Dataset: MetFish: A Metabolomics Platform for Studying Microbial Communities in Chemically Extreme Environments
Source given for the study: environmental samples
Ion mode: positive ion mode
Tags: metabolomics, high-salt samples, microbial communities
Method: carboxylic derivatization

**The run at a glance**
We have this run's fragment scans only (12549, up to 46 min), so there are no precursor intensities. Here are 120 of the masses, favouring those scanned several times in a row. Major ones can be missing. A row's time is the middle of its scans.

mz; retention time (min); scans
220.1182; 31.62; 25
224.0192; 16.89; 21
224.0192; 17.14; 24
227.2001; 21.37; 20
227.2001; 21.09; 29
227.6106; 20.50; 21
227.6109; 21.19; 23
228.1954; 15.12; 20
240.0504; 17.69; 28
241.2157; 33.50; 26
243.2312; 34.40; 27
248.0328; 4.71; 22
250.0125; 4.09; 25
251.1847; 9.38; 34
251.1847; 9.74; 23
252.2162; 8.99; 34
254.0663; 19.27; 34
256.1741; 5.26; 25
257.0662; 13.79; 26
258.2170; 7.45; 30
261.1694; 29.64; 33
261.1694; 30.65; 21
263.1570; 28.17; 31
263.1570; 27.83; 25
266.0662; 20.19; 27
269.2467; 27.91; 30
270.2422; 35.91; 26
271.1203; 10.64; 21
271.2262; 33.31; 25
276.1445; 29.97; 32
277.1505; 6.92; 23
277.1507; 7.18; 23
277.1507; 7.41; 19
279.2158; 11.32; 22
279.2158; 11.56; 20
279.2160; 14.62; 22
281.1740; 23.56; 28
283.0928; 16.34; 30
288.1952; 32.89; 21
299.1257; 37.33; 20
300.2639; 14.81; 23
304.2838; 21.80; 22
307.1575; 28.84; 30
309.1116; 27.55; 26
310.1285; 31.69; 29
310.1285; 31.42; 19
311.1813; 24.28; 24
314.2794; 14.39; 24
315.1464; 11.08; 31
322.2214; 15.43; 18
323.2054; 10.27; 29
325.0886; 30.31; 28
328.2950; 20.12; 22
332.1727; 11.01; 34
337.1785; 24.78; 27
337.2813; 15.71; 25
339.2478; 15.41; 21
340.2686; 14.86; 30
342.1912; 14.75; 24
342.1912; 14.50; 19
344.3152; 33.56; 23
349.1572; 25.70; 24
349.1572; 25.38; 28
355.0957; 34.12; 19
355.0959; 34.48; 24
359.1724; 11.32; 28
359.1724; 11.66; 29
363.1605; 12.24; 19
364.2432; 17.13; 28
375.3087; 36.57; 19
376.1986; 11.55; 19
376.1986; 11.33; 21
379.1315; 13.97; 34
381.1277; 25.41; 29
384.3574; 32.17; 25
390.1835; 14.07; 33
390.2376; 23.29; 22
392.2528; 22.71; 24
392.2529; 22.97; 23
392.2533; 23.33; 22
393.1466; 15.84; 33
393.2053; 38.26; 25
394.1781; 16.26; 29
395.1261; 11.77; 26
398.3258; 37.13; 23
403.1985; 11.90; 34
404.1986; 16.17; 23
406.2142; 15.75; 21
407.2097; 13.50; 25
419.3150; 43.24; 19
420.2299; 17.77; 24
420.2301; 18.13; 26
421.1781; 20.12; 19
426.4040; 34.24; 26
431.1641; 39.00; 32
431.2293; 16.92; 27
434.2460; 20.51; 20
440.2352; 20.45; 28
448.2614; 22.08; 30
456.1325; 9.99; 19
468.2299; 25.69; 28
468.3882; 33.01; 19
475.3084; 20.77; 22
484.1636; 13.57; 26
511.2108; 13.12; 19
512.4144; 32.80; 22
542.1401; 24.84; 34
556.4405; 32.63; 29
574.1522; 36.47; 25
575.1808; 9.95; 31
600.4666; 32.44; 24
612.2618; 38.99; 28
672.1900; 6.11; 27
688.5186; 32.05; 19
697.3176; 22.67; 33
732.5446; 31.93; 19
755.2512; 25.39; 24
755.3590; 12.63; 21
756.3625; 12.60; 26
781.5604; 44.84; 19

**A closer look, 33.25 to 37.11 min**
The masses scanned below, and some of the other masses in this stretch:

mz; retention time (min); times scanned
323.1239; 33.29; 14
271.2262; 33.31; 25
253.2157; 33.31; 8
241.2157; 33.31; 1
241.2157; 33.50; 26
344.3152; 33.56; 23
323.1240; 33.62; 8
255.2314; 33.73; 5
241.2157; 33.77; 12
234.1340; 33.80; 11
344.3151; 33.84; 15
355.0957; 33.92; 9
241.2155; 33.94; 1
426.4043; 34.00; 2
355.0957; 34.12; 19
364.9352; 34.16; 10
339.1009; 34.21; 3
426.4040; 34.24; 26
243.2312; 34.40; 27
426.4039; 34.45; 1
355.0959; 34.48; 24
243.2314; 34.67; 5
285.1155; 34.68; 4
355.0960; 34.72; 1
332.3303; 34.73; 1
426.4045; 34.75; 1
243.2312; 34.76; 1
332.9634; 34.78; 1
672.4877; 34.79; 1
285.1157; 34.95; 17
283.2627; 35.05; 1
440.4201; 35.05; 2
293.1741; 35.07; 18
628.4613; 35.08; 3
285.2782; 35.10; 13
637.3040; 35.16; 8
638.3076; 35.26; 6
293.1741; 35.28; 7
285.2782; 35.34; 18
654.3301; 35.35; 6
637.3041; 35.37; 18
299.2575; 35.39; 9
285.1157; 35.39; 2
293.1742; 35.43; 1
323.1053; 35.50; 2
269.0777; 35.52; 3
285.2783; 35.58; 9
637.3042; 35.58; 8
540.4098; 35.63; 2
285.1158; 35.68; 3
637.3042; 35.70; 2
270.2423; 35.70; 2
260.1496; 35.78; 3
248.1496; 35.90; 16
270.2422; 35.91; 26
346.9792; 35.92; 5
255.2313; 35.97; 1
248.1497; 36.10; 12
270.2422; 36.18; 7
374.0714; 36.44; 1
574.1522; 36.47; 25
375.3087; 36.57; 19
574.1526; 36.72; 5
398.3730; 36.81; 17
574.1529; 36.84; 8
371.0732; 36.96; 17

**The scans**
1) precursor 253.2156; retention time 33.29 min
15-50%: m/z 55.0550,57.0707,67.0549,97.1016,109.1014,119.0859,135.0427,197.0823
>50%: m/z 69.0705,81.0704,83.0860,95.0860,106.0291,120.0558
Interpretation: Ion formula C16H29O2+; adduct and structure open. (p = 1.00).
Annotated peaks:
55.0550: C4H7+
57.0707: C4H9+
67.0549: C5H7+
69.0705: C5H9+
81.0704: C6H9+
83.0860: C6H11+
95.0860: C7H11+
97.1016: C7H13+
109.1014: C8H13+
119.0859: C9H11+

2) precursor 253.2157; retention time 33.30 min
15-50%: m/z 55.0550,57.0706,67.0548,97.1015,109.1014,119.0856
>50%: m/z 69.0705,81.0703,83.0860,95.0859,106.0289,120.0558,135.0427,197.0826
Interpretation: Ion formula C16H29O2+; adduct and structure open. (p = 1.00).
Annotated peaks:
55.0550: C4H7+
57.0706: C4H9+
67.0548: C5H7+
69.0705: C5H9+
81.0703: C6H9+
83.0860: C6H11+
95.0859: C7H11+
97.1015: C7H13+
109.1014: C8H13+
119.0856: C9H11+

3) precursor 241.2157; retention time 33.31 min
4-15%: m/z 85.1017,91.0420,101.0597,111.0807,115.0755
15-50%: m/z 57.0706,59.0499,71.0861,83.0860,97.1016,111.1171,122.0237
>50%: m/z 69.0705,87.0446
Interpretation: Ion C15H29O2+, likely [M+H]+ of C15H28O2; structure open. (p = 0.96).
Annotated peaks:
57.0706: C4H9+
59.0499: C3H7O+
69.0705: C5H9+
71.0861: C5H11+
83.0860: C6H11+
85.1017: C6H13+
87.0446: C4H7O2+
97.1016: C7H13+
101.0597: C5H9O2+
111.0807: C7H11O+
111.1171: C8H15+
115.0755: C6H11O2+

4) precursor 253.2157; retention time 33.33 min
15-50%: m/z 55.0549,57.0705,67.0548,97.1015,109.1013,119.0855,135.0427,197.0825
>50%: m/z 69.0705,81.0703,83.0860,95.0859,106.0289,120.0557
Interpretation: Ion formula C16H29O2+; adduct and structure open. (p = 1.00).
Annotated peaks:
55.0549: C4H7+
57.0705: C4H9+
67.0548: C5H7+
69.0705: C5H9+
81.0703: C6H9+
83.0860: C6H11+
95.0859: C7H11+
97.1015: C7H13+
109.1013: C8H13+
119.0855: C9H11+

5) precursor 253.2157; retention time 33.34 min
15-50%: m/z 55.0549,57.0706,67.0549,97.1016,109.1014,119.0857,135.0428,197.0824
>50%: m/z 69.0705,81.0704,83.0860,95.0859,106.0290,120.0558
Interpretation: Ion formula C16H29O2+; adduct and structure open. (p = 1.00).
Annotated peaks:
55.0549: C4H7+
57.0706: C4H9+
67.0549: C5H7+
69.0705: C5H9+
81.0704: C6H9+
83.0860: C6H11+
95.0859: C7H11+
97.1016: C7H13+
109.1014: C8H13+
119.0857: C9H11+

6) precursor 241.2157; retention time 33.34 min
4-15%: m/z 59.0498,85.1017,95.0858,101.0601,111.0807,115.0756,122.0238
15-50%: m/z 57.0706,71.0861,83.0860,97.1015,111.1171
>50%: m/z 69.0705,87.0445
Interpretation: Ion C15H29O2+, likely [M+H]+ of C15H28O2; structure open. (p = 0.97).
Annotated peaks:
57.0706: C4H9+
59.0498: C3H7O+
69.0705: C5H9+
71.0861: C5H11+
83.0860: C6H11+
85.1017: C6H13+
87.0445: C4H7O2+
95.0858: C7H11+
97.1015: C7H13+
101.0601: C5H9O2+
111.0807: C7H11O+
111.1171: C8H15+
115.0756: C6H11O2+

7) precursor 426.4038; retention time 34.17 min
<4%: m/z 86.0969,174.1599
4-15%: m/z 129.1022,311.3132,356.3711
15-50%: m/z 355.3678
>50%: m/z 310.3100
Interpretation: Tentative formulas, best first: C25H52N3O2+, score 0.35. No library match.

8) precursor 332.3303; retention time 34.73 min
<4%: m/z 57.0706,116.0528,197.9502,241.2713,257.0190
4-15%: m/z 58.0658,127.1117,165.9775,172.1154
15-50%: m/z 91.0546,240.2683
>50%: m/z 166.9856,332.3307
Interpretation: Ion formula C23H42N+; adduct and structure open.

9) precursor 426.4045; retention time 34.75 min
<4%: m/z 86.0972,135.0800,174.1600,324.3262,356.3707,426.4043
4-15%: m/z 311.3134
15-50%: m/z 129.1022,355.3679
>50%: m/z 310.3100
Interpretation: Tentative formulas, best first: C25H52N3O2+, score 0.47. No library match.

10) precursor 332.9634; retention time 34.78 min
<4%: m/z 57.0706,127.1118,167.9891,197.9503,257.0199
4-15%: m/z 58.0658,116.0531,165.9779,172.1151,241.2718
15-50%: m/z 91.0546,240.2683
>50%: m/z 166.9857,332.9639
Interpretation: Possibly a dimer of the ion at 166.9857. Low-mass fragments fit 91.0546 C7H7+, 58.0658 C3H8N+. Often a marker: 91.0546 (benzyl or tropylium); isomers are possible. No confident formula. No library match.

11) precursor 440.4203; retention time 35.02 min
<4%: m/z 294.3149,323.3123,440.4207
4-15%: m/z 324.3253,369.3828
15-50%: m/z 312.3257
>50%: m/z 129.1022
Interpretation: Tentative formulas, best first: C26H54N3O2+, score 0.61. The first would be C26H53N3O2 as [M+H]+. Under C26H54N3O2+: assigned ions: 312.3257 C20H42NO+, 129.1022 C6H13N2O+. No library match.

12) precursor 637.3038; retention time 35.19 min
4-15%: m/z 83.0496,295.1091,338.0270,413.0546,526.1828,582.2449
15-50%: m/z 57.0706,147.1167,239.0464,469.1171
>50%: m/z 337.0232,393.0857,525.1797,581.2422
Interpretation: Tentative composition C33H51O8P2+. (p = 0.58).
Annotated peaks:
57.0706: C4H9+
83.0496: C5H7O+
147.1167: C11H15+
239.0464: C11H12O4P+
295.1091: C15H20O4P+
337.0232: C11H15O8P2+
393.0857: C15H23O8P2+
413.0546: C17H19O8P2+
469.1171: C21H27O8P2+
525.1797: C25H35O8P2+
581.2422: C29H43O8P2+ (C4H8 lost)
Structure candidates for C33H50O8P2 [M+H]+, most likely first:
CC(C)(C)c1ccc(OP2(=O)OCC3(CO2)COP(=O)(Oc2ccc(C(C)(C)C)cc2C(C)(C)C)OC3)c(C(C)(C)C)c1 0.31
none of these 0.69

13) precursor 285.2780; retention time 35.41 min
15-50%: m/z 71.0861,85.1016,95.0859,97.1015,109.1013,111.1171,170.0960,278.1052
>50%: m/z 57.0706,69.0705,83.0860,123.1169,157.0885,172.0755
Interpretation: Low-mass fragments fit 111.1171 C8H15+, 97.1015 C7H13+, 85.1016 C6H13+, 83.0860 C6H11+, 71.0861 C5H11+, 69.0705 C5H9+, 57.0706 C4H9+. No confident formula. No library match.

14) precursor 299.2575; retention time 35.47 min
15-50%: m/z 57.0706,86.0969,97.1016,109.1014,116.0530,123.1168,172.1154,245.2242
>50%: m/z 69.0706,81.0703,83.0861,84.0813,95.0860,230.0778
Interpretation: Low-mass fragments fit 123.1168 C9H15+, 109.1014 C8H13+, 97.1016 C7H13+, 95.0860 C7H11+, 86.0969 C5H12N+, 84.0813 C5H10N+, 83.0861 C6H11+, 81.0703 C6H9+, 69.0706 C5H9+, 57.0706 C4H9+. Often a marker: 86.0969 (leucine or isoleucine immonium), 84.0813 (lysine or pipecolate immonium); isomers are possible. No confident formula. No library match.

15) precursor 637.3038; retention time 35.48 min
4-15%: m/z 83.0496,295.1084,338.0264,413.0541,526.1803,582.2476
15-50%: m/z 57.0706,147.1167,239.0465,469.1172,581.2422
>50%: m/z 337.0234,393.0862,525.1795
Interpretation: Tentatively CC(C)(C)c1ccc(OP2(=O)OCC3(CO2)COP(=O)(Oc2ccc(C(C)(C)C)cc2C(C)(C)C)OC3)c(C(C)(C)C)c1 or a related isomer (C33H50O8P2, [M+H]+). (p = 0.50). Class: Organic phosphoric acids and derivatives.
Annotated peaks:
57.0706: C4H9+
83.0496: C5H7O+
147.1167: C11H15+
239.0465: C11H12O4P+
295.1084: C8H25O7P2+
337.0234: C11H15O8P2+
393.0862: C15H23O8P2+
469.1172: C21H27O8P2+
525.1795: C25H35O8P2+
581.2422: C29H43O8P2+ (C4H8 lost)
Structure candidates for C33H50O8P2 [M+H]+, most likely first:
CC(C)(C)c1ccc(OP2(=O)OCC3(CO2)COP(=O)(Oc2ccc(C(C)(C)C)cc2C(C)(C)C)OC3)c(C(C)(C)C)c1 0.43
none of these 0.57

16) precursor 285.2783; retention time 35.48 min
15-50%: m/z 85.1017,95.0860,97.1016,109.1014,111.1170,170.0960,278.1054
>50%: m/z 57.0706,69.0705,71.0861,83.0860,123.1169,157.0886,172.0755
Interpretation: Low-mass fragments fit 111.1170 C8H15+, 97.1016 C7H13+, 85.1017 C6H13+, 83.0860 C6H11+, 71.0861 C5H11+, 69.0705 C5H9+, 57.0706 C4H9+. No confident formula. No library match.

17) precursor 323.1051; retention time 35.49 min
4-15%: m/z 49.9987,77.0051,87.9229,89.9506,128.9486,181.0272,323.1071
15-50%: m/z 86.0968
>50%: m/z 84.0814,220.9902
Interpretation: Tentative composition C15H19N2O4S+. (p = 0.71).
Annotated peaks:
77.0051: C2H5OS+
84.0814: C5H10N+
86.0968: C5H12N+
181.0272: C4H9N2O4S+
323.1071: C15H19N2O4S+ (precursor)

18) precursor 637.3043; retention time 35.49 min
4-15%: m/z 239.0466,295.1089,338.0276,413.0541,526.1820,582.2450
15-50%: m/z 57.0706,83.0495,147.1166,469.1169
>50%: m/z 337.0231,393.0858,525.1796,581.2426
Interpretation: Tentative composition C33H51O8P2+. (p = 0.58).
Annotated peaks:
57.0706: C4H9+
83.0495: C5H7O+
147.1166: C11H15+
239.0466: C11H12O4P+
337.0231: C11H15O8P2+
393.0858: C15H23O8P2+
469.1169: C21H27O8P2+
525.1796: C25H35O8P2+
581.2426: C29H43O8P2+ (C4H8 lost)
Structure candidates for C33H50O8P2 [M+H]+, most likely first:
CC(C)(C)c1ccc(OP2(=O)OCC3(CO2)COP(=O)(Oc2ccc(C(C)(C)C)cc2C(C)(C)C)OC3)c(C(C)(C)C)c1 0.31
none of these 0.69

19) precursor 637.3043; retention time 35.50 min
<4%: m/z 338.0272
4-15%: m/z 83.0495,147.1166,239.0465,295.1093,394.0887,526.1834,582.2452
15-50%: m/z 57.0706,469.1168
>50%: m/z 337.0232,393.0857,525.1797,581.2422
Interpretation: Tentative composition C33H51O8P2+. (p = 0.58).
Annotated peaks:
57.0706: C4H9+
83.0495: C5H7O+
147.1166: C11H15+
239.0465: C11H12O4P+
295.1093: C15H20O4P+
337.0232: C11H15O8P2+
393.0857: C15H23O8P2+
469.1168: C21H27O8P2+
525.1797: C25H35O8P2+
581.2422: C29H43O8P2+ (C4H8 lost)
Structure candidates for C33H50O8P2 [M+H]+, most likely first:
CC(C)(C)c1ccc(OP2(=O)OCC3(CO2)COP(=O)(Oc2ccc(C(C)(C)C)cc2C(C)(C)C)OC3)c(C(C)(C)C)c1 0.31
none of these 0.69

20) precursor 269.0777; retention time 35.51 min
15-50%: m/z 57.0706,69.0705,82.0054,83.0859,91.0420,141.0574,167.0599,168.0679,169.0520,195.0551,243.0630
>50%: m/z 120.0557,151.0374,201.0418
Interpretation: Probably not a sample metabolite as such: calcium adduct ion, CaC8H18N2O4Na+. (p = 0.54)

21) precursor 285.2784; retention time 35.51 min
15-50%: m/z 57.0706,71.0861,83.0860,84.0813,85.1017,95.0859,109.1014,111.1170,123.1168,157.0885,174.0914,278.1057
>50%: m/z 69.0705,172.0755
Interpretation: Low-mass fragments fit 111.1170 C8H15+, 85.1017 C6H13+, 84.0813 C5H10N+, 83.0860 C6H11+, 71.0861 C5H11+, 69.0705 C5H9+, 57.0706 C4H9+. Often a marker: 84.0813 (lysine or pipecolate immonium); isomers are possible. No confident formula. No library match.

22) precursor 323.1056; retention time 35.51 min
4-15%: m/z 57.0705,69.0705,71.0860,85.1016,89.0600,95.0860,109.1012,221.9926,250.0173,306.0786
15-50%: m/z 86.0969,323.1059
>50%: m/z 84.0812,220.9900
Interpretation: Tentative composition C15H19N2O4S+. This scan alone may not settle the call. (p = 0.69).
Annotated peaks:
57.0705: C4H9+
69.0705: C5H9+
71.0860: C5H11+
84.0812: C5H10N+
85.1016: C6H13+
86.0969: C5H12N+
95.0860: C7H11+
109.1012: C8H13+
250.0173: C11H8NO4S+ (C4H11N lost)
323.1059: C15H19N2O4S+ (precursor)

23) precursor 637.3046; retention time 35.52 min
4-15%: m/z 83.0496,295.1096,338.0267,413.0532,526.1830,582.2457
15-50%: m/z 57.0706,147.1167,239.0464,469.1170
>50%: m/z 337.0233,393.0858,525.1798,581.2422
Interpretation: Tentative composition C33H51O8P2+. (p = 0.58).
Annotated peaks:
57.0706: C4H9+
83.0496: C5H7O+
147.1167: C11H15+
239.0464: C11H12O4P+
295.1096: C15H20O4P+
337.0233: C11H15O8P2+
393.0858: C15H23O8P2+
469.1170: C21H27O8P2+
525.1798: C25H35O8P2+
581.2422: C29H43O8P2+ (C4H8 lost)
Structure candidates for C33H50O8P2 [M+H]+, most likely first:
CC(C)(C)c1ccc(OP2(=O)OCC3(CO2)COP(=O)(Oc2ccc(C(C)(C)C)cc2C(C)(C)C)OC3)c(C(C)(C)C)c1 0.31
none of these 0.69

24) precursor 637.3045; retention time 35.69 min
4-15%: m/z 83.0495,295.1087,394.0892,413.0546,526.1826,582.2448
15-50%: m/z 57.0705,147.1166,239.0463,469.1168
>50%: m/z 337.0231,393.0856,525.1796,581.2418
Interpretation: Tentative composition C33H51O8P2+. (p = 0.58).
Annotated peaks:
57.0705: C4H9+
83.0495: C5H7O+
147.1166: C11H15+
239.0463: C11H12O4P+
295.1087: C8H25O7P2+
337.0231: C11H15O8P2+
393.0856: C15H23O8P2+
413.0546: C17H19O8P2+
469.1168: C21H27O8P2+
525.1796: C25H35O8P2+
581.2418: C29H43O8P2+ (C4H8 lost)
Structure candidates for C33H50O8P2 [M+H]+, most likely first:
CC(C)(C)c1ccc(OP2(=O)OCC3(CO2)COP(=O)(Oc2ccc(C(C)(C)C)cc2C(C)(C)C)OC3)c(C(C)(C)C)c1 0.31
none of these 0.69

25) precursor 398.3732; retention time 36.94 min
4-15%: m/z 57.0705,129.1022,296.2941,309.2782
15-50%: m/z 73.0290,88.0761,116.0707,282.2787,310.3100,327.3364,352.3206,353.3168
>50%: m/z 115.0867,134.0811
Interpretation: Losses from the precursor: C2H7N to 353.3168. Low-mass fragments fit 134.0811 C5H12NO3+, 116.0707 C5H10NO2+, 115.0867 C5H11N2O+, 88.0761 C4H10NO+, 73.0290 C3H5O2+, 57.0705 C4H9+. No confident formula. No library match.

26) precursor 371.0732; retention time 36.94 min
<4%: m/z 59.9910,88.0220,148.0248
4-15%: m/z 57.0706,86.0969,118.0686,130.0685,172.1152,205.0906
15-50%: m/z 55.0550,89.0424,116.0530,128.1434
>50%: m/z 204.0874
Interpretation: Low-mass fragments fit 128.1434 C8H18N+, 86.0969 C5H12N+, 57.0706 C4H9+, 55.0550 C4H7+. Tentative formulas, best first: C15H19N2O5S2+, score 0.12. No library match.

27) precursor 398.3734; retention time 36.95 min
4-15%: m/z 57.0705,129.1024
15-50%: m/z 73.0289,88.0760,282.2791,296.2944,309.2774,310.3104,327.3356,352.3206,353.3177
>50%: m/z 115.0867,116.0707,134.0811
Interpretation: Losses from the precursor: C2H7N to 353.3177. Low-mass fragments fit 134.0811 C5H12NO3+, 129.1024 C6H13N2O+, 116.0707 C5H10NO2+, 115.0867 C5H11N2O+, 88.0760 C4H10NO+, 73.0289 C3H5O2+, 57.0705 C4H9+. No confident formula. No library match.

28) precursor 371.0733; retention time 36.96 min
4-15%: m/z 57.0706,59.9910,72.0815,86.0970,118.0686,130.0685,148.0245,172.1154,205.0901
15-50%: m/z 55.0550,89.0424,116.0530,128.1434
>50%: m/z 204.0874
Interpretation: Low-mass fragments fit 128.1434 C8H18N+, 86.0970 C5H12N+, 57.0706 C4H9+, 55.0550 C4H7+. Tentative formulas, best first: C15H19N2O5S2+, score 0.14. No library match.

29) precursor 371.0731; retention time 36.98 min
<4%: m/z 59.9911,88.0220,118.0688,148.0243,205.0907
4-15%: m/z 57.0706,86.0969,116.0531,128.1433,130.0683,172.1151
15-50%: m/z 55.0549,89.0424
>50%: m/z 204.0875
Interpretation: Low-mass fragments fit 128.1433 C8H18N+, 86.0969 C5H12N+, 57.0706 C4H9+, 55.0549 C4H7+. Tentative formulas, best first: C15H19N2O5S2+, score 0.11. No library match.

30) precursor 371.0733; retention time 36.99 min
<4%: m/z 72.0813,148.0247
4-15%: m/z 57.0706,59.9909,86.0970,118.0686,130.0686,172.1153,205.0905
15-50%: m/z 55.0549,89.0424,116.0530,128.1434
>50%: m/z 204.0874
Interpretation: Low-mass fragments fit 128.1434 C8H18N+, 86.0970 C5H12N+, 57.0706 C4H9+, 55.0549 C4H7+. Tentative formulas, best first: C15H19N2O5S2+, score 0.11. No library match.

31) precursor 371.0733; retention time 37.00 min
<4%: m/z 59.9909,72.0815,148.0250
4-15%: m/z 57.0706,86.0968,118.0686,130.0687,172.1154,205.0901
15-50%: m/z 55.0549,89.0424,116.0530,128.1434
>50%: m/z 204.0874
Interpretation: Low-mass fragments fit 128.1434 C8H18N+, 86.0968 C5H12N+, 57.0706 C4H9+, 55.0549 C4H7+. Tentative formulas, best first: C15H19N2O5S2+, score 0.14. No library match.

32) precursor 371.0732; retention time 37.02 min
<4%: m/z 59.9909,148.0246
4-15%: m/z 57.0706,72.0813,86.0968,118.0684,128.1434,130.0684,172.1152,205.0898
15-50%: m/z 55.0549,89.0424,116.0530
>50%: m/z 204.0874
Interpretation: Low-mass fragments fit 128.1434 C8H18N+, 86.0968 C5H12N+, 57.0706 C4H9+, 55.0549 C4H7+. Tentative formulas, best first: C15H19N2O5S2+, score 0.11. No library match.

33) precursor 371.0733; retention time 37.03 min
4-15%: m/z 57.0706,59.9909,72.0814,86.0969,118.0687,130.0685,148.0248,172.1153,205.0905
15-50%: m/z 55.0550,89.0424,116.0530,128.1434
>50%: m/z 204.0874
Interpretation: Low-mass fragments fit 128.1434 C8H18N+, 86.0969 C5H12N+, 57.0706 C4H9+, 55.0550 C4H7+. Tentative formulas, best first: C15H19N2O5S2+, score 0.11. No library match.

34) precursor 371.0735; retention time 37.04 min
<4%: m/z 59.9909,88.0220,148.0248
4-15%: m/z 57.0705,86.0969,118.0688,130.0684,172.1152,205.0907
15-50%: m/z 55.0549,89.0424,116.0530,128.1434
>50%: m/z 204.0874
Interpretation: Low-mass fragments fit 128.1434 C8H18N+, 86.0969 C5H12N+, 57.0705 C4H9+, 55.0549 C4H7+. No confident formula. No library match.

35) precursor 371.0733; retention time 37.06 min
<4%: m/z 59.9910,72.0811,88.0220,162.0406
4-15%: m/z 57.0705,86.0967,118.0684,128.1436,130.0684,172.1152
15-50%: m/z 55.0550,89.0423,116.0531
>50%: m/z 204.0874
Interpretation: Low-mass fragments fit 128.1436 C8H18N+, 86.0967 C5H12N+, 57.0705 C4H9+, 55.0550 C4H7+. No confident formula. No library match.

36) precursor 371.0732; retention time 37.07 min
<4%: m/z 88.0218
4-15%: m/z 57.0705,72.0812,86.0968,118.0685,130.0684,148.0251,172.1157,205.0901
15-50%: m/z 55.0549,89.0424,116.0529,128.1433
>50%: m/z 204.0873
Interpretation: Low-mass fragments fit 128.1433 C8H18N+, 86.0968 C5H12N+, 72.0812 C4H10N+, 57.0705 C4H9+, 55.0549 C4H7+. Tentative formulas, best first: C15H19N2O5S2+, score 0.11. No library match.

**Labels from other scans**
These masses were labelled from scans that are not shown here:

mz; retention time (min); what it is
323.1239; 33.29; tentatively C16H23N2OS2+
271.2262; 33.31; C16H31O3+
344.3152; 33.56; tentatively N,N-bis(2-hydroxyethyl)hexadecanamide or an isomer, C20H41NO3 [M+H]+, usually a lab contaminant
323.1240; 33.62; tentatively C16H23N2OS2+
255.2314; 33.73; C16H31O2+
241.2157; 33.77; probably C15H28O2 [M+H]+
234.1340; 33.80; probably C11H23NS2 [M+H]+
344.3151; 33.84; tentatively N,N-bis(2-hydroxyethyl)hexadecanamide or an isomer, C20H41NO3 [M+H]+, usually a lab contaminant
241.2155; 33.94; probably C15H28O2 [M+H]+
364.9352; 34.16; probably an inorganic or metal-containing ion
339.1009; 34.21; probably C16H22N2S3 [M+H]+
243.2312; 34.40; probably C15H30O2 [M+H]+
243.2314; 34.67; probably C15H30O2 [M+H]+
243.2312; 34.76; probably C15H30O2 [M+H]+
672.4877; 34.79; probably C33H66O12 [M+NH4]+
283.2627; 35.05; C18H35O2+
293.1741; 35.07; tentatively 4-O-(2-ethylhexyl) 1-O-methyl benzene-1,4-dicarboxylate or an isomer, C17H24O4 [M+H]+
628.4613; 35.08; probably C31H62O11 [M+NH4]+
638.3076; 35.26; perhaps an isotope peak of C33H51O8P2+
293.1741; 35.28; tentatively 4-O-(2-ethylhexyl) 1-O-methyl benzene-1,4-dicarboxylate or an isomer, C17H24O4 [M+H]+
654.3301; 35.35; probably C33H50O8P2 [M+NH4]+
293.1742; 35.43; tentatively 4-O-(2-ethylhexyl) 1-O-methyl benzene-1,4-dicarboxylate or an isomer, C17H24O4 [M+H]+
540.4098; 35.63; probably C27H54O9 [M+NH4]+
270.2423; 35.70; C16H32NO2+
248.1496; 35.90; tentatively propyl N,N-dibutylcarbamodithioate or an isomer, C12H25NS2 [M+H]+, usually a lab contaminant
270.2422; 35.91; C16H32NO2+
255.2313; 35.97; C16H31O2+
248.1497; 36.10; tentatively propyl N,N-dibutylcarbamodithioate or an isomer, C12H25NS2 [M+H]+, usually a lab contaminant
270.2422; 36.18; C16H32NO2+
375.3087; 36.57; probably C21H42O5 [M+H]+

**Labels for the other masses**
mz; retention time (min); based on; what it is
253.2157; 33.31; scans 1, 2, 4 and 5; C16H29O2+
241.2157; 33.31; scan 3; probably C15H28O2 [M+H]+
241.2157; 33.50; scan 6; probably C15H28O2 [M+H]+
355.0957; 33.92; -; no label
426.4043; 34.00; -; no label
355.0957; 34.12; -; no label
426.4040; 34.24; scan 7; no label
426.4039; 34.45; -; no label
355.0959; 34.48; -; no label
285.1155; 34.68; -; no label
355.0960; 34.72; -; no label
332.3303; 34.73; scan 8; probably C23H42N+
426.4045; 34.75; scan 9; no label
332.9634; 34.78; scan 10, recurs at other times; no label (perhaps background, or a peak's tail)
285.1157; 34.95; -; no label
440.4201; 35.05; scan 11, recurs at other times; no label (perhaps background, or a peak's tail)
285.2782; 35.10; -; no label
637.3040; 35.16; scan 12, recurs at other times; tentatively C33H51O8P2+ (perhaps background, or a peak's tail)
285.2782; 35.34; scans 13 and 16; no label
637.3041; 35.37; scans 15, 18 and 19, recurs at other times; tentatively CC(C)(C)c1ccc(OP2(=O)OCC3(CO2)COP(=O)(Oc2ccc(C(C)(C)C)cc2C(C)(C)C)OC3)c(C(C)(C)C)c1 or an isomer, C33H50O8P2 [M+H]+, usually a lab contaminant (perhaps background, or a peak's tail)
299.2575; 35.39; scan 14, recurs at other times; no label (perhaps background, or a peak's tail)
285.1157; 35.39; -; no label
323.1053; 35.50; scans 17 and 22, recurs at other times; tentatively C15H19N2O4S+ (perhaps background, or a peak's tail)
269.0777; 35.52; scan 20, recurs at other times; probably a calcium adduct ion (perhaps background, or a peak's tail)
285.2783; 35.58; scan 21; no label
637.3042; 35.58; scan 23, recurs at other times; tentatively C33H51O8P2+ (perhaps background, or a peak's tail)
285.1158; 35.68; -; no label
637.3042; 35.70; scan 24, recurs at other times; tentatively C33H51O8P2+ (perhaps background, or a peak's tail)
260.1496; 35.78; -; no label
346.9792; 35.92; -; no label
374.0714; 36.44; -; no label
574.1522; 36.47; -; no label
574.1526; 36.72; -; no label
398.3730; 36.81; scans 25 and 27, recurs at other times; no label (perhaps background, or a peak's tail)
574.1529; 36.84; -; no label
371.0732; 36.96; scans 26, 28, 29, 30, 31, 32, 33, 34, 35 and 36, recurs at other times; no label (perhaps background, or a peak's tail)